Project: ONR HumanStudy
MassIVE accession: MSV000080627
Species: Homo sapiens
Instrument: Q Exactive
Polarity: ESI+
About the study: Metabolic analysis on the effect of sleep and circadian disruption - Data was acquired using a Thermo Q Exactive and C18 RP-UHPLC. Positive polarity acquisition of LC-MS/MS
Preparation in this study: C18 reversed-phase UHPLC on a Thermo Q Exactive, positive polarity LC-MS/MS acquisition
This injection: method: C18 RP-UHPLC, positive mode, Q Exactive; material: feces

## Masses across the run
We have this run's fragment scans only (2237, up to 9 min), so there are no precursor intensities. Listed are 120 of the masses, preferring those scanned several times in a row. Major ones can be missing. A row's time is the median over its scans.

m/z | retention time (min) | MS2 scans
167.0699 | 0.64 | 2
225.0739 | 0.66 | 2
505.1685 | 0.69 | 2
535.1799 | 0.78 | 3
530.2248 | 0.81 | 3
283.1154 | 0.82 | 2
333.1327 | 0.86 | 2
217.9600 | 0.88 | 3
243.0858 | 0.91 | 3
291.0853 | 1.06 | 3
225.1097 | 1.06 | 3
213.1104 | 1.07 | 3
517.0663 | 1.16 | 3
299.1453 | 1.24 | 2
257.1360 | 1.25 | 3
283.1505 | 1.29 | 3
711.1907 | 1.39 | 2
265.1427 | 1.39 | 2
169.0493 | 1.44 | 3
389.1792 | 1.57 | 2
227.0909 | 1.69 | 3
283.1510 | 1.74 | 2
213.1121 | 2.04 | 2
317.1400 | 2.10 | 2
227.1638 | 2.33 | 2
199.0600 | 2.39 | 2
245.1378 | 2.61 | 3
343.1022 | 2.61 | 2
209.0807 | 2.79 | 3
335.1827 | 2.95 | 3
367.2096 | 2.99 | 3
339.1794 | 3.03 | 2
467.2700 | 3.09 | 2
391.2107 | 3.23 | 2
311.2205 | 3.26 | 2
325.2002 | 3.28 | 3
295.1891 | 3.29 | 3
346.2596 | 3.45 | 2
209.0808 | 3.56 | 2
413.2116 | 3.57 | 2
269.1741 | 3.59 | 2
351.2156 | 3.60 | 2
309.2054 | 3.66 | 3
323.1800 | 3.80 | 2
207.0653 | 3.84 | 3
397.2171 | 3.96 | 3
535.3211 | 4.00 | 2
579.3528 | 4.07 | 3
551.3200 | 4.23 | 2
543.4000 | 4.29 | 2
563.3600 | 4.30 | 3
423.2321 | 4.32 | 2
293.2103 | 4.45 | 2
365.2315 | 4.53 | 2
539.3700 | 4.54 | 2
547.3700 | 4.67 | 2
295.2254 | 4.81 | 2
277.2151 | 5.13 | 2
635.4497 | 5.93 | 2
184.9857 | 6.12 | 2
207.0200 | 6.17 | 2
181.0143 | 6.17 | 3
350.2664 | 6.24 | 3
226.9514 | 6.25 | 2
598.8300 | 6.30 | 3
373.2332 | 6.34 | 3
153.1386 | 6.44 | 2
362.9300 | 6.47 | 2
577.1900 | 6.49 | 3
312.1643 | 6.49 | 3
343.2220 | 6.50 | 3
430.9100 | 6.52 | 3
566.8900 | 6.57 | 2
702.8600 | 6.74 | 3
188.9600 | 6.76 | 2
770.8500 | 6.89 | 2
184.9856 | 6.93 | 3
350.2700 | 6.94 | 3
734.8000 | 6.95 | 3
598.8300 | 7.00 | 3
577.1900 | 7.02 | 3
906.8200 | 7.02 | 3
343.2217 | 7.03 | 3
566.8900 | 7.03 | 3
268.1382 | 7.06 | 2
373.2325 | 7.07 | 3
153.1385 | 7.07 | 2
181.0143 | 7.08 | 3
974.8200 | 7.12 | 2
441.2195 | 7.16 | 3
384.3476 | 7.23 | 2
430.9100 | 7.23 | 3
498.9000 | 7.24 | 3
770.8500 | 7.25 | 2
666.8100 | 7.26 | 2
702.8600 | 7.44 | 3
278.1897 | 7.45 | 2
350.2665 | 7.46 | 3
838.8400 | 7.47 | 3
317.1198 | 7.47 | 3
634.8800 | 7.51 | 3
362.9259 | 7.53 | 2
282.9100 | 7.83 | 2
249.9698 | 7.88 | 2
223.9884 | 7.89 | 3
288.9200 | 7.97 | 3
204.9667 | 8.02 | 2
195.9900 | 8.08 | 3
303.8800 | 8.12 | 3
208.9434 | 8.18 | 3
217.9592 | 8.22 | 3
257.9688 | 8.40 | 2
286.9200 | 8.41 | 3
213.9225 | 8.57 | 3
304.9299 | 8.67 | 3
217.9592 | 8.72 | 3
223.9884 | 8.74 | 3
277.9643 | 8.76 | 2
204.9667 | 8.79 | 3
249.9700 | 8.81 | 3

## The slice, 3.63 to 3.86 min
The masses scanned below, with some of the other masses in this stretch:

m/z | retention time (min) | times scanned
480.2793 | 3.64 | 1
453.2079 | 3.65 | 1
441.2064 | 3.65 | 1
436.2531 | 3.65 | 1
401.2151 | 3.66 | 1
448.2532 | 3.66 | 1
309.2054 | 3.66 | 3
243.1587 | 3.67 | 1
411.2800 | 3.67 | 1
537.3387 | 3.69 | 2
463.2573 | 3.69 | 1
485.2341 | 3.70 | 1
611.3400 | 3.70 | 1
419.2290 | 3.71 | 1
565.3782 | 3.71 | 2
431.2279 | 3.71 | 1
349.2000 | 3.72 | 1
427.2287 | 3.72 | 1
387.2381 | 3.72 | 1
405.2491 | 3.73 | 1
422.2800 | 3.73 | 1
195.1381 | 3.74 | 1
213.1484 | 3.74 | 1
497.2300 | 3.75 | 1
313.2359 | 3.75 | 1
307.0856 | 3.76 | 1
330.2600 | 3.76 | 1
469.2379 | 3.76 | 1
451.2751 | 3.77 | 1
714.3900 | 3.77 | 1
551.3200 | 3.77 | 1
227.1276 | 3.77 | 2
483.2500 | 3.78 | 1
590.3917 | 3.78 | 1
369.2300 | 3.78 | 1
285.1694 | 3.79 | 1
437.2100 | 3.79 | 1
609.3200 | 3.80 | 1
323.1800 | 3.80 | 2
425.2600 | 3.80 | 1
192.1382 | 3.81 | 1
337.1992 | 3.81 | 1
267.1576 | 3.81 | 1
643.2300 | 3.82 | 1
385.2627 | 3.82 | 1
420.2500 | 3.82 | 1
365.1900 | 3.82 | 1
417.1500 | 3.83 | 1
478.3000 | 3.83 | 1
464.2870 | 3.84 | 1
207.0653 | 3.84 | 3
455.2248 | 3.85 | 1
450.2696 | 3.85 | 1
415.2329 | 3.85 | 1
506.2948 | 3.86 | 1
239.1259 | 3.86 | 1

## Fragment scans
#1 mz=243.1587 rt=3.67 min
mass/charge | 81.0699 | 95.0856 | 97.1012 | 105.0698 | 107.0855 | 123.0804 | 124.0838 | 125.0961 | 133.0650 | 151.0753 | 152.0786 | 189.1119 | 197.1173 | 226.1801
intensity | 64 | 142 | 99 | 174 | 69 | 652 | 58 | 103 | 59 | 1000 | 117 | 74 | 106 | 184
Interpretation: Likely formula C13H22O4 ([M+H]+, ion C13H23O4+).

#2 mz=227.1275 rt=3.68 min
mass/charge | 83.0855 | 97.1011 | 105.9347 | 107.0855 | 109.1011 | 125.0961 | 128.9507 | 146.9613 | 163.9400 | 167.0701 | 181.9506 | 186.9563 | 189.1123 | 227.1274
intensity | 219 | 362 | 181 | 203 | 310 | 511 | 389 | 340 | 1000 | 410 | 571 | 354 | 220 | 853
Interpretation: Best ion formula, uncertain: C12H19O4+. May be an in-source fragment.

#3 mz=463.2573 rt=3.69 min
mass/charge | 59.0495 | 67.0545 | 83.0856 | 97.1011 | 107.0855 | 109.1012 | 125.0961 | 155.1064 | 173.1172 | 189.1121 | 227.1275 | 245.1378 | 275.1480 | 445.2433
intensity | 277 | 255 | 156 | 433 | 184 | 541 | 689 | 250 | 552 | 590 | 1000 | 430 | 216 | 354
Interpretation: By mass alone: 109.1012 C8H13+, 107.0855 C8H11+, 97.1011 C7H13+, 83.0856 C6H11+, 67.0545 C5H7+, 59.0495 C3H7O+. Ranked ion formulas (unconfirmed): C22H39O10+, score 0.39. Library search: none.

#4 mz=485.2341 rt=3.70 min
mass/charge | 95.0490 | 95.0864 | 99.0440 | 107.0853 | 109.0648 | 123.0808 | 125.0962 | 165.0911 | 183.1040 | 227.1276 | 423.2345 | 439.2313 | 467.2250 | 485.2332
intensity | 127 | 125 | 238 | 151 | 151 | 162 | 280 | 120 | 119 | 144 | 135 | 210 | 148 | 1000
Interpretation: Best ion formula, uncertain: C22H38NaO10+.
Assigned peaks:
  95.0490 = C6H7O+
  95.0864 = C7H11+
  99.0440 = C5H7O2+
  107.0853 = C8H11+
  109.0648 = C7H9O+
  165.0911 = C10H13O2+
  227.1276 = C12H19O4+
  423.2345 = C21H36NaO7+ (CH2O3 lost)
  439.2313 = C21H36NaO8+ (CH2O2 lost)
  467.2250 = C22H36NaO9+ (H2O lost)
  485.2332 = precursor

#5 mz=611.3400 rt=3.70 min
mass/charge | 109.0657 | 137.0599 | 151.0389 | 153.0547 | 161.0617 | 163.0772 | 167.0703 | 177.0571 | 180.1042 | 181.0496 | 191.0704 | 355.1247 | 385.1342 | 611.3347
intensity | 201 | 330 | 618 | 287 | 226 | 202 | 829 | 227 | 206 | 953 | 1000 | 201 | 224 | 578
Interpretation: Formula: undetermined. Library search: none.

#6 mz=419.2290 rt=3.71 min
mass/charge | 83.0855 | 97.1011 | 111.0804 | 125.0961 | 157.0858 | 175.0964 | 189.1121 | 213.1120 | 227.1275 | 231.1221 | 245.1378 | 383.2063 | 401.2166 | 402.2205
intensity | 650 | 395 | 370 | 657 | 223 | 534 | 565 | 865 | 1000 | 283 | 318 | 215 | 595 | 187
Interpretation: Best ion formula, uncertain: C20H35O9+.
Assigned peaks:
  83.0855 = C6H11+
  97.1011 = C7H13+
  111.0804 = C7H11O+
  157.0858 = C8H13O3+
  175.0964 = C8H15O4+
  189.1121 = C9H17O4+
  213.1120 = C11H17O4+
  227.1275 = C12H19O4+
  231.1221 = C11H19O5+
  245.1378 = C12H21O5+
  383.2063 = C20H31O7+ (2 H2O lost)
  401.2166 = C20H33O8+ (H2O lost)

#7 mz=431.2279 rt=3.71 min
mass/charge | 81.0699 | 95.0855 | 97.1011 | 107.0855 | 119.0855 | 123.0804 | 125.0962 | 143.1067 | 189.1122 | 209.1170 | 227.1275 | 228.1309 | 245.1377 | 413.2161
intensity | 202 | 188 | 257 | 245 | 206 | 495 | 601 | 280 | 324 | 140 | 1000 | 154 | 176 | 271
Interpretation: Best ion formula, uncertain: C21H35O9+.
Assigned peaks:
  81.0699 = C6H9+
  95.0855 = C7H11+
  97.1011 = C7H13+
  107.0855 = C8H11+
  119.0855 = C9H11+
  143.1067 = C8H15O2+
  189.1122 = C9H17O4+
  209.1170 = C12H17O3+
  227.1275 = C12H19O4+
  245.1377 = C12H21O5+
  413.2161 = C21H33O8+ (H2O lost)

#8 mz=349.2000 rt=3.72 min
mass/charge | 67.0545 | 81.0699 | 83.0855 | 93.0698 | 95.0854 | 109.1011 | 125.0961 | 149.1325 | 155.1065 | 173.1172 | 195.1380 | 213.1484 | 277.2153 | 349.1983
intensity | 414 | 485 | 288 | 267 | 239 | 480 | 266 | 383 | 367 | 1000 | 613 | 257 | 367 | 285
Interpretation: Best ion formula, uncertain: C18H30NaO5+.
Assigned peaks:
  67.0545 = C5H7+
  81.0699 = C6H9+
  83.0855 = C6H11+
  93.0698 = C7H9+
  95.0854 = C7H11+
  109.1011 = C8H13+
  149.1325 = C11H17+
  155.1065 = C9H15O2+
  173.1172 = C9H17O3+
  195.1380 = C12H19O2+
  213.1484 = C12H21O3+
  349.1983 = precursor

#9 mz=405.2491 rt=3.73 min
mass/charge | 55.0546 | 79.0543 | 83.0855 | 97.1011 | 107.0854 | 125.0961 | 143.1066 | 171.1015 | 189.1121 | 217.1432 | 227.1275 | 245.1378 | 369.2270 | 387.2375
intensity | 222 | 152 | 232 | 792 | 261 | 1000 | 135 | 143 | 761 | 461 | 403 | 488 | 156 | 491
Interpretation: Best ion formula, uncertain: C20H37O8+.
Assigned peaks:
  55.0546 = C4H7+
  79.0543 = C6H7+
  83.0855 = C6H11+
  97.1011 = C7H13+
  107.0854 = C8H11+
  143.1066 = C8H15O2+
  171.1015 = C9H15O3+
  189.1121 = C9H17O4+
  217.1432 = C11H21O4+
  227.1275 = C12H19O4+
  245.1378 = C12H21O5+
  369.2270 = C20H33O6+ (2 H2O lost)
  387.2375 = C20H35O7+ (H2O lost)

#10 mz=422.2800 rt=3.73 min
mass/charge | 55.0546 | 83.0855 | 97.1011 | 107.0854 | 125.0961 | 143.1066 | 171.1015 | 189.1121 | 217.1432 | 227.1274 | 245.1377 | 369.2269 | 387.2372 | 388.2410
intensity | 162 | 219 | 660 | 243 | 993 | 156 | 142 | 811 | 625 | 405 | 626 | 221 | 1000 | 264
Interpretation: By mass alone: 97.1011 C7H13+, 83.0855 C6H11+, 55.0546 C4H7+. Formula: undetermined. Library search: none.

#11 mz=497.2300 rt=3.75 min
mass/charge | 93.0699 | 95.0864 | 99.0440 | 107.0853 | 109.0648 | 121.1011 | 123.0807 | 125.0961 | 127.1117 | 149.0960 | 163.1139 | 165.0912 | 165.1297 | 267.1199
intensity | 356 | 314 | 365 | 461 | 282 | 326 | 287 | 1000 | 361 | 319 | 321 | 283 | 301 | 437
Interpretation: Best ion formula, uncertain: C23H38NaO10+.
Assigned peaks:
  93.0699 = C7H9+
  95.0864 = C7H11+
  99.0440 = C5H7O2+
  107.0853 = C8H11+
  109.0648 = C7H9O+
  121.1011 = C9H13+
  127.1117 = C8H15O+
  149.0960 = C10H13O+
  165.0912 = C10H13O2+

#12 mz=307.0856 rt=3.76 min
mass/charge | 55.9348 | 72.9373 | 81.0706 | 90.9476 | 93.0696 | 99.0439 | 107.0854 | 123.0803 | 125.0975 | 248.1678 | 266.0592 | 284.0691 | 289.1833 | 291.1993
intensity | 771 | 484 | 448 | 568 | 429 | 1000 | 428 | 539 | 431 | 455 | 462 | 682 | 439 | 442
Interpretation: By mass alone: 81.0706 C6H9+. Formula: undetermined. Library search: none.

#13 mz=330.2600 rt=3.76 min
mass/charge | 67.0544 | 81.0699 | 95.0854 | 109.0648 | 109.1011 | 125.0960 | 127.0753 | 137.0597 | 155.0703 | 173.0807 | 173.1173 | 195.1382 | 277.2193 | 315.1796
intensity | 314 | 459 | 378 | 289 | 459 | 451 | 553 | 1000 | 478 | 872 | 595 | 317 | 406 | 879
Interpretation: Likely formula C18H32O4 ([M+NH4]+, ion C18H36NO4+).
Assigned peaks:
  67.0544 = C5H7+
  81.0699 = C6H9+
  95.0854 = C7H11+
  109.0648 = C7H9O+
  109.1011 = C8H13+
  127.0753 = C7H11O2+
  137.0597 = C8H9O2+
  155.0703 = C8H11O3+
  173.0807 = C8H13O4+
  173.1173 = C9H17O3+

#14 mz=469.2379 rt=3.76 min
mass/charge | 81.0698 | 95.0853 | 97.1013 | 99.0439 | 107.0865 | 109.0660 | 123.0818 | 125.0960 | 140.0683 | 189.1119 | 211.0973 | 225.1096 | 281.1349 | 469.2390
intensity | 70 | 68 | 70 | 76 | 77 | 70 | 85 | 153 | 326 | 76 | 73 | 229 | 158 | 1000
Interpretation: By mass alone: 109.0660 C7H9O+, 107.0865 C8H11+, 97.1013 C7H13+. Formula: undetermined. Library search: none.

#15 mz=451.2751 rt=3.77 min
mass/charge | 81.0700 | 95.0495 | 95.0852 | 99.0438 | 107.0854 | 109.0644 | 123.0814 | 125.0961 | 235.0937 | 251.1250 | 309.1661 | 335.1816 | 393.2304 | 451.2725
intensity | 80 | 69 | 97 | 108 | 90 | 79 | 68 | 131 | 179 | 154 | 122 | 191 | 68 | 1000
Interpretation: By mass alone: 81.0700 C6H9+. Formula: undetermined. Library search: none.

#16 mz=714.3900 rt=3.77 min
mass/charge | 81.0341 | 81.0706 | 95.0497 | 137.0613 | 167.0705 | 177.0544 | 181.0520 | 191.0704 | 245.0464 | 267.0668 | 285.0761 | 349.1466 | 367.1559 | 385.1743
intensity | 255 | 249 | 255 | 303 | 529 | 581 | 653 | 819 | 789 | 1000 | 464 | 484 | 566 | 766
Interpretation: By mass alone: 81.0706 C6H9+. Formula: undetermined. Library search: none.

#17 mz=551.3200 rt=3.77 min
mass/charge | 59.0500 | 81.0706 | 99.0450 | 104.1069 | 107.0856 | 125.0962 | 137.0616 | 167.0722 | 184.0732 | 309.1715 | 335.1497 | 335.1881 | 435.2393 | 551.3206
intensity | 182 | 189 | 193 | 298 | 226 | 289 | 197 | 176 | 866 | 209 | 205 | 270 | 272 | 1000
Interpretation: By mass alone: 107.0856 C8H11+, 104.1069 C5H14NO+, 81.0706 C6H9+, 59.0500 C3H7O+. Formula: undetermined. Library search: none.

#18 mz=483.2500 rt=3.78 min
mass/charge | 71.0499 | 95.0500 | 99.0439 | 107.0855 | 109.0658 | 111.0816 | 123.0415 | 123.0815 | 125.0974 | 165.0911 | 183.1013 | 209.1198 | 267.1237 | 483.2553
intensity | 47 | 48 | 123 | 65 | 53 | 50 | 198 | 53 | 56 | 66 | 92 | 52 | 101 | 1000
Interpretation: By mass alone: 111.0816 C7H11O+, 109.0658 C7H9O+. Formula: undetermined. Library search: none.

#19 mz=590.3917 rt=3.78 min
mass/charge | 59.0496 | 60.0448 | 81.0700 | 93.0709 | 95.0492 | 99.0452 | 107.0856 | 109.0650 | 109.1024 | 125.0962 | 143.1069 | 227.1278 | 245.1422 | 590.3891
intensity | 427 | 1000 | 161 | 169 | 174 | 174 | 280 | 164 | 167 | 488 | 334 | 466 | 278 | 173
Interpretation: By mass alone: 109.1024 C8H13+, 107.0856 C8H11+, 99.0452 C5H7O2+, 93.0709 C7H9+, 81.0700 C6H9+, 60.0448 C2H6NO+, 59.0496 C3H7O+. Ranked ion formulas (unconfirmed): C30H56NO10+, score 0.16. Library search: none.

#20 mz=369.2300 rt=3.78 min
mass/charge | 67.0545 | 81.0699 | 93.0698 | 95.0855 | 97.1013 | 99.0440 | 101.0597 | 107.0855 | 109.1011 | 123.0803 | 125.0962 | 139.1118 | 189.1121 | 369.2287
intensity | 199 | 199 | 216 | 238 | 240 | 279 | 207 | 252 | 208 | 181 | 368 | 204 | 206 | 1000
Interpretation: Likely formula C20H32O6 ([M+H]+, ion C20H33O6+).
Assigned peaks:
  67.0545 = C5H7+
  81.0699 = C6H9+
  93.0698 = C7H9+
  95.0855 = C7H11+
  97.1013 = C7H13+
  99.0440 = C5H7O2+
  101.0597 = C5H9O2+
  107.0855 = C8H11+
  109.1011 = C8H13+
  139.1118 = C9H15O+
  189.1121 = C9H17O4+
  369.2287 = precursor

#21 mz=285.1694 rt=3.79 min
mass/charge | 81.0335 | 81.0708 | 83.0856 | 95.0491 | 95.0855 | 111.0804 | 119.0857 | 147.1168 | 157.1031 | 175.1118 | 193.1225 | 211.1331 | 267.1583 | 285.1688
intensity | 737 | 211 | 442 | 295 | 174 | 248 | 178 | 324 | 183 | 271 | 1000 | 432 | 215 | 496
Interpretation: Likely formula C15H24O5 ([M+H]+, ion C15H25O5+). Likely class: Fatty Acyls.
Structure candidates for C15H24O5 [M+H]+, most likely first:
  O=C(CCCCCCCc1ccco1)OCC(O)CO (in silico): 0.11
  CCC=CCC1C(=O)CCC1CC(=O)OCC(O)CO: 0.10
  not listed: 0.79
Assigned peaks:
  81.0335 = C5H5O+
  81.0708 = C6H9+
  83.0856 = C6H11+
  95.0491 = C6H7O+
  95.0855 = C7H11+
  111.0804 = C7H11O+
  119.0857 = C9H11+
  147.1168 = C11H15+
  175.1118 = C12H15O+
  193.1225 = C12H17O2+ (C3H8O3 lost)
  211.1331 = C12H19O3+ (C3H6O2 lost)
  267.1583 = C15H23O4+ (H2O lost)
  285.1688 = precursor

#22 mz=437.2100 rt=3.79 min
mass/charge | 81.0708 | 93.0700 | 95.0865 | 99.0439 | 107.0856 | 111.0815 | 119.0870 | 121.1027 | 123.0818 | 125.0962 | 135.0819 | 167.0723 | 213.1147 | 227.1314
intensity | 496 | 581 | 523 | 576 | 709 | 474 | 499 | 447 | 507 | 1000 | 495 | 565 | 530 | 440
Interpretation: Likely formula C21H34O8 ([M+Na]+, ion C21H34NaO8+). This ion alone may not settle the call.
Assigned peaks:
  81.0708 = C6H9+
  93.0700 = C7H9+
  95.0865 = C7H11+
  99.0439 = C5H7O2+
  107.0856 = C8H11+
  111.0815 = C7H11O+
  119.0870 = C9H11+
  135.0819 = C9H11O+

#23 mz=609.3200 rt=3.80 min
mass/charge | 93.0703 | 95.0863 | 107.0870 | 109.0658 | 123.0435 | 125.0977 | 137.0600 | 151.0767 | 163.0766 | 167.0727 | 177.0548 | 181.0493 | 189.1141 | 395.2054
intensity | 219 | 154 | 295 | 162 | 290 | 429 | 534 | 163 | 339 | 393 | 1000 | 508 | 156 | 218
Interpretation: Best ion formula, uncertain: C32H49O11+. A better scan would help confirm this.
Assigned peaks:
  93.0703 = C7H9+
  95.0863 = C7H11+
  107.0870 = C8H11+
  109.0658 = C7H9O+
  123.0435 = C7H7O2+
  137.0600 = C8H9O2+
  151.0767 = C9H11O2+
  163.0766 = C10H11O2+
  177.0548 = C10H9O3+
  181.0493 = C9H9O4+
  395.2054 = C21H31O7+

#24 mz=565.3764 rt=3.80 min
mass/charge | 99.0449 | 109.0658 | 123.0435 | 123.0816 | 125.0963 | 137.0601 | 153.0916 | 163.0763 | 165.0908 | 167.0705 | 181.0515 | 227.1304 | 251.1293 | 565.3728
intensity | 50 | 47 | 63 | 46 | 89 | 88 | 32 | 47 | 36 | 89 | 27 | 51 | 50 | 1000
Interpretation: Formula: undetermined. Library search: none.

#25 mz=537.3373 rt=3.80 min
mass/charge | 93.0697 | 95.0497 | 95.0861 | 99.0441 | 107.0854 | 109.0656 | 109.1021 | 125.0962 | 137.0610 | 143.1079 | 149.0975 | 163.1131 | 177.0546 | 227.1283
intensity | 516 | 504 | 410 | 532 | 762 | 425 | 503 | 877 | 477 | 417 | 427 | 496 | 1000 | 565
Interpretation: By mass alone: 143.1079 C8H15O2+, 109.1021 C8H13+, 95.0861 C7H11+. Ranked ion formulas (unconfirmed): C37H45O3+, score 0.31; C30H49O8+, score 0.14. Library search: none.

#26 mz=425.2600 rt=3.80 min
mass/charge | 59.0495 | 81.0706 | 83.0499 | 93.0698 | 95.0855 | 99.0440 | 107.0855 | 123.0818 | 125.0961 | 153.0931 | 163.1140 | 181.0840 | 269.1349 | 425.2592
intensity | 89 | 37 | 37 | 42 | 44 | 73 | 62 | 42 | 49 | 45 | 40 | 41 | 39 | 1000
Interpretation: By mass alone: 107.0855 C8H11+, 81.0706 C6H9+, 59.0495 C3H7O+. Formula: undetermined. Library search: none.

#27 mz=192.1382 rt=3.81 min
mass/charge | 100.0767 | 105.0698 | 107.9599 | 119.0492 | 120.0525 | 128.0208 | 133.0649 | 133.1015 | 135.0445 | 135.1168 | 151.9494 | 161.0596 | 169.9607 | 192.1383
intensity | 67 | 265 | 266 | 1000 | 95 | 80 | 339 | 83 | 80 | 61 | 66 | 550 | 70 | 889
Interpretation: Ion formula C12H18NO+; adduct and structure open. A better scan would help confirm this.
Assigned peaks:
  100.0767 = C5H10NO+ (C7H8 lost)
  105.0698 = C8H9+ (C4H9NO lost)
  119.0492 = C8H7O+ (C4H11N lost)
  133.0649 = C9H9O+ (C3H9N lost)
  133.1015 = C10H13+ (C2H5NO lost)
  135.1168 = C10H15+ (C2H3NO lost)
  192.1383 = precursor

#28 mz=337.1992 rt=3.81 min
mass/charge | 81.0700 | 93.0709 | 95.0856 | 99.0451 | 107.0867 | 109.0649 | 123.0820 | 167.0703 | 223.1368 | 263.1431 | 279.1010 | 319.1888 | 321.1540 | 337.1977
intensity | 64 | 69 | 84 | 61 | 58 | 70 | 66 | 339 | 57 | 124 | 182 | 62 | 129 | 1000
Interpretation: Best ion formula, uncertain: C19H29O5+. This ion alone may not settle the call.
Assigned peaks:
  81.0700 = C6H9+
  93.0709 = C7H9+
  95.0856 = C7H11+
  99.0451 = C5H7O2+
  107.0867 = C8H11+
  109.0649 = C7H9O+
  167.0703 = C9H11O3+
  319.1888 = C19H27O4+ (H2O lost)
  337.1977 = precursor

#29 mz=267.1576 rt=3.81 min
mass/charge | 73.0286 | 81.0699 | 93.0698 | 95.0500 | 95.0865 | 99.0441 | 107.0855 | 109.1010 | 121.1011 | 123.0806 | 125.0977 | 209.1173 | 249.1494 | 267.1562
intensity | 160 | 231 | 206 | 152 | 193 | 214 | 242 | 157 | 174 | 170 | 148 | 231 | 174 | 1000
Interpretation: Appears at about the same time as scan 21, and the two masses fit one molecule, C15H24O5, as [M+H]+ there and [M+H-H2O]+ here. So this ion is probably C15H23O4+.
Assigned peaks:
  73.0286 = C3H5O2+
  81.0699 = C6H9+
  93.0698 = C7H9+
  95.0500 = C6H7O+
  95.0865 = C7H11+
  99.0441 = C5H7O2+
  107.0855 = C8H11+
  109.1010 = C8H13+
  121.1011 = C9H13+
  209.1173 = C12H17O3+ (C3H6O lost)
  249.1494 = C15H21O3+ (H2O lost)
  267.1562 = precursor

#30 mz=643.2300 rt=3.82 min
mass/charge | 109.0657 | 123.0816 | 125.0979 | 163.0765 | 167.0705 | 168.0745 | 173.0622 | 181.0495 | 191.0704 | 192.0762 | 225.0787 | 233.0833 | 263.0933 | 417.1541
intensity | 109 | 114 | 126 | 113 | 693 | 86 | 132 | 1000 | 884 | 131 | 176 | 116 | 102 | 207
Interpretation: Likely formula C33H38O13 ([M+H]+, ion C33H39O13+).
Assigned peaks:
  109.0657 = C7H9O+
  163.0765 = C10H11O2+
  167.0705 = C9H11O3+
  181.0495 = C9H9O4+
  191.0704 = C11H11O3+
  263.0933 = C14H15O5+
  417.1541 = C22H25O8+

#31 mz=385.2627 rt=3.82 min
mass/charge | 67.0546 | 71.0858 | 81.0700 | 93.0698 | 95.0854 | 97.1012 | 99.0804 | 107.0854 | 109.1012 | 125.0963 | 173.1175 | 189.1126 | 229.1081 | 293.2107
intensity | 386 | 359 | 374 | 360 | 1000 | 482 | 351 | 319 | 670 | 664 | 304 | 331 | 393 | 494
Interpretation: Best ion formula, uncertain: C21H37O6+.
Assigned peaks:
  67.0546 = C5H7+
  71.0858 = C5H11+
  81.0700 = C6H9+
  93.0698 = C7H9+
  95.0854 = C7H11+
  97.1012 = C7H13+
  99.0804 = C6H11O+
  107.0854 = C8H11+
  109.1012 = C8H13+
  173.1175 = C9H17O3+
  189.1126 = C9H17O4+
  229.1081 = C11H17O5+
  293.2107 = C18H29O3+ (C3H8O3 lost)

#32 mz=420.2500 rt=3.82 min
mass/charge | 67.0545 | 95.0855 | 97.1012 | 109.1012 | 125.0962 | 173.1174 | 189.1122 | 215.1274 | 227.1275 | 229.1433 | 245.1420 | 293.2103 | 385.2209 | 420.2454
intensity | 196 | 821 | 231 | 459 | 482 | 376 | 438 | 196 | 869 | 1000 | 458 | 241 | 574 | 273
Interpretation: By mass alone: 109.1012 C8H13+, 97.1012 C7H13+, 67.0545 C5H7+. Formula: undetermined. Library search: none.

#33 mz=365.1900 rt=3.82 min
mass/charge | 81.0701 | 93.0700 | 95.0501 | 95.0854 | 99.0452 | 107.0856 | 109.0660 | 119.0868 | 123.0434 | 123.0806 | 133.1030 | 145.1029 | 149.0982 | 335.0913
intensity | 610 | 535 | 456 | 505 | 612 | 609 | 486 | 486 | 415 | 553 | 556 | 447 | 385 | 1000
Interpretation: By mass alone: 109.0660 C7H9O+, 107.0856 C8H11+, 99.0452 C5H7O2+, 93.0700 C7H9+, 81.0701 C6H9+. Formula: undetermined. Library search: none.

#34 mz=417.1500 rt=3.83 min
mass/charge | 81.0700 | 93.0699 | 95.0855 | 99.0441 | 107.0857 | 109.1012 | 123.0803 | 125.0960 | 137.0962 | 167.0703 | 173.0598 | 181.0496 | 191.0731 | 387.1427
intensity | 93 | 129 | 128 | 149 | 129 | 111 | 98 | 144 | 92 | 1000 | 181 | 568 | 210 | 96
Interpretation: Best ion formula, uncertain: C22H25O8+. A better scan would help confirm this.
Assigned peaks:
  81.0700 = C6H9+
  93.0699 = C7H9+
  95.0855 = C7H11+
  99.0441 = C5H7O2+
  107.0857 = C8H11+
  109.1012 = C8H13+
  137.0962 = C9H13O+
  167.0703 = C9H11O3+
  173.0598 = C11H9O2+
  181.0496 = C9H9O4+
  387.1427 = C21H23O7+ (CH2O lost)

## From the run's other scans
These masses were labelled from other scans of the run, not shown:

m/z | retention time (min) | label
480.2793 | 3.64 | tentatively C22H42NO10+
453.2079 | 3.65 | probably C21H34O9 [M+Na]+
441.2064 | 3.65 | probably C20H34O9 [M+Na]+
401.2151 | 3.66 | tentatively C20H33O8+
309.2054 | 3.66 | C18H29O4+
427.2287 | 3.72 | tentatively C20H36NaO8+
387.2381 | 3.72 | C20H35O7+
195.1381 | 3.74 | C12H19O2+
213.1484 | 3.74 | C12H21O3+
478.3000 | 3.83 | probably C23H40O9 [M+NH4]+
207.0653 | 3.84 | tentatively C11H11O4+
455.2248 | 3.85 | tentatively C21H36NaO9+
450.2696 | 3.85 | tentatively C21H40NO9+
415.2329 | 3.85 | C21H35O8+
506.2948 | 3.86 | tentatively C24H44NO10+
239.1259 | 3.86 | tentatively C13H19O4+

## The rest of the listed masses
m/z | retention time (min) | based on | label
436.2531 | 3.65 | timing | probably [M+NH4]+ of the molecule that gives 441.2064 (C20H34O9)
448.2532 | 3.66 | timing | probably [M+NH4]+ of the molecule that gives 453.2079 (C21H34O9)
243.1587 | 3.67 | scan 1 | probably C13H22O4 [M+H]+
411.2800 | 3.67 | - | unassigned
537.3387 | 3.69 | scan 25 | unassigned
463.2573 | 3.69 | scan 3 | unassigned
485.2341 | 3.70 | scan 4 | tentatively C22H38NaO10+
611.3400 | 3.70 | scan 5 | unassigned
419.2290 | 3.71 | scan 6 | tentatively C20H35O9+
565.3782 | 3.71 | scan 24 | unassigned
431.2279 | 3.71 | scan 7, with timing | probably [M+H]+ of the molecule that gives 453.2079 (C21H34O9)
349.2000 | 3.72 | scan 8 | tentatively C18H30NaO5+
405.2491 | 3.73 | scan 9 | tentatively C20H37O8+
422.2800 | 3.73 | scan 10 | unassigned
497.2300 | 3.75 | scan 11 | tentatively C23H38NaO10+
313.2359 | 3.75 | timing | probably [M+H]+ of the molecule that gives 330.2600 (C18H32O4)
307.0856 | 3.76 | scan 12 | unassigned
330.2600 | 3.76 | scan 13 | probably C18H32O4 [M+NH4]+
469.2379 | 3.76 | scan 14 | unassigned
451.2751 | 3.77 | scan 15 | unassigned
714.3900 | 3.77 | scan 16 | unassigned
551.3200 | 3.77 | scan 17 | unassigned
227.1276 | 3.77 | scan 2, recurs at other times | tentatively C12H19O4+ (perhaps background, or a peak's tail)
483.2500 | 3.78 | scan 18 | unassigned
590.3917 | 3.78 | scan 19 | unassigned
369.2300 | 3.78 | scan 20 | probably C20H32O6 [M+H]+
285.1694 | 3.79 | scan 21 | probably C15H24O5 [M+H]+
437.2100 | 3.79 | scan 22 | probably C21H34O8 [M+Na]+
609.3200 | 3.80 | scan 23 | tentatively C32H49O11+
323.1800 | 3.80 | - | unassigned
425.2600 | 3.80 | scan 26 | unassigned
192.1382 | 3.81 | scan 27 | probably C12H18NO+
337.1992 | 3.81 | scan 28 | tentatively C19H29O5+
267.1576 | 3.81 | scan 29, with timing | probably [M+H-H2O]+ of the molecule that gives 285.1694 (C15H24O5)
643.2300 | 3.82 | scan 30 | probably C33H38O13 [M+H]+
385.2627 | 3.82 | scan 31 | tentatively C21H37O6+
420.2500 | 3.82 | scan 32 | unassigned
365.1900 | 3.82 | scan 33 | unassigned
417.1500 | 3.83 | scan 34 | tentatively C22H25O8+
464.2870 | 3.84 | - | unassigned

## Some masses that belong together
- At 3.65 min, 3 masses probably come from one molecule, C21H34O9: 453.2079 [M+Na]+, 431.2279 [M+H]+ and 448.2532 [M+NH4]+.
- At 3.65 min, 2 masses probably come from one molecule, C20H34O9: 441.2064 [M+Na]+ and 436.2531 [M+NH4]+.
- At 3.76 min, 2 masses probably come from one molecule, C18H32O4: 330.2600 [M+NH4]+ and 313.2359 [M+H]+.
- At 3.79 min, 2 masses probably come from one molecule, C15H24O5: 285.1694 [M+H]+ and 267.1576 [M+H-H2O]+.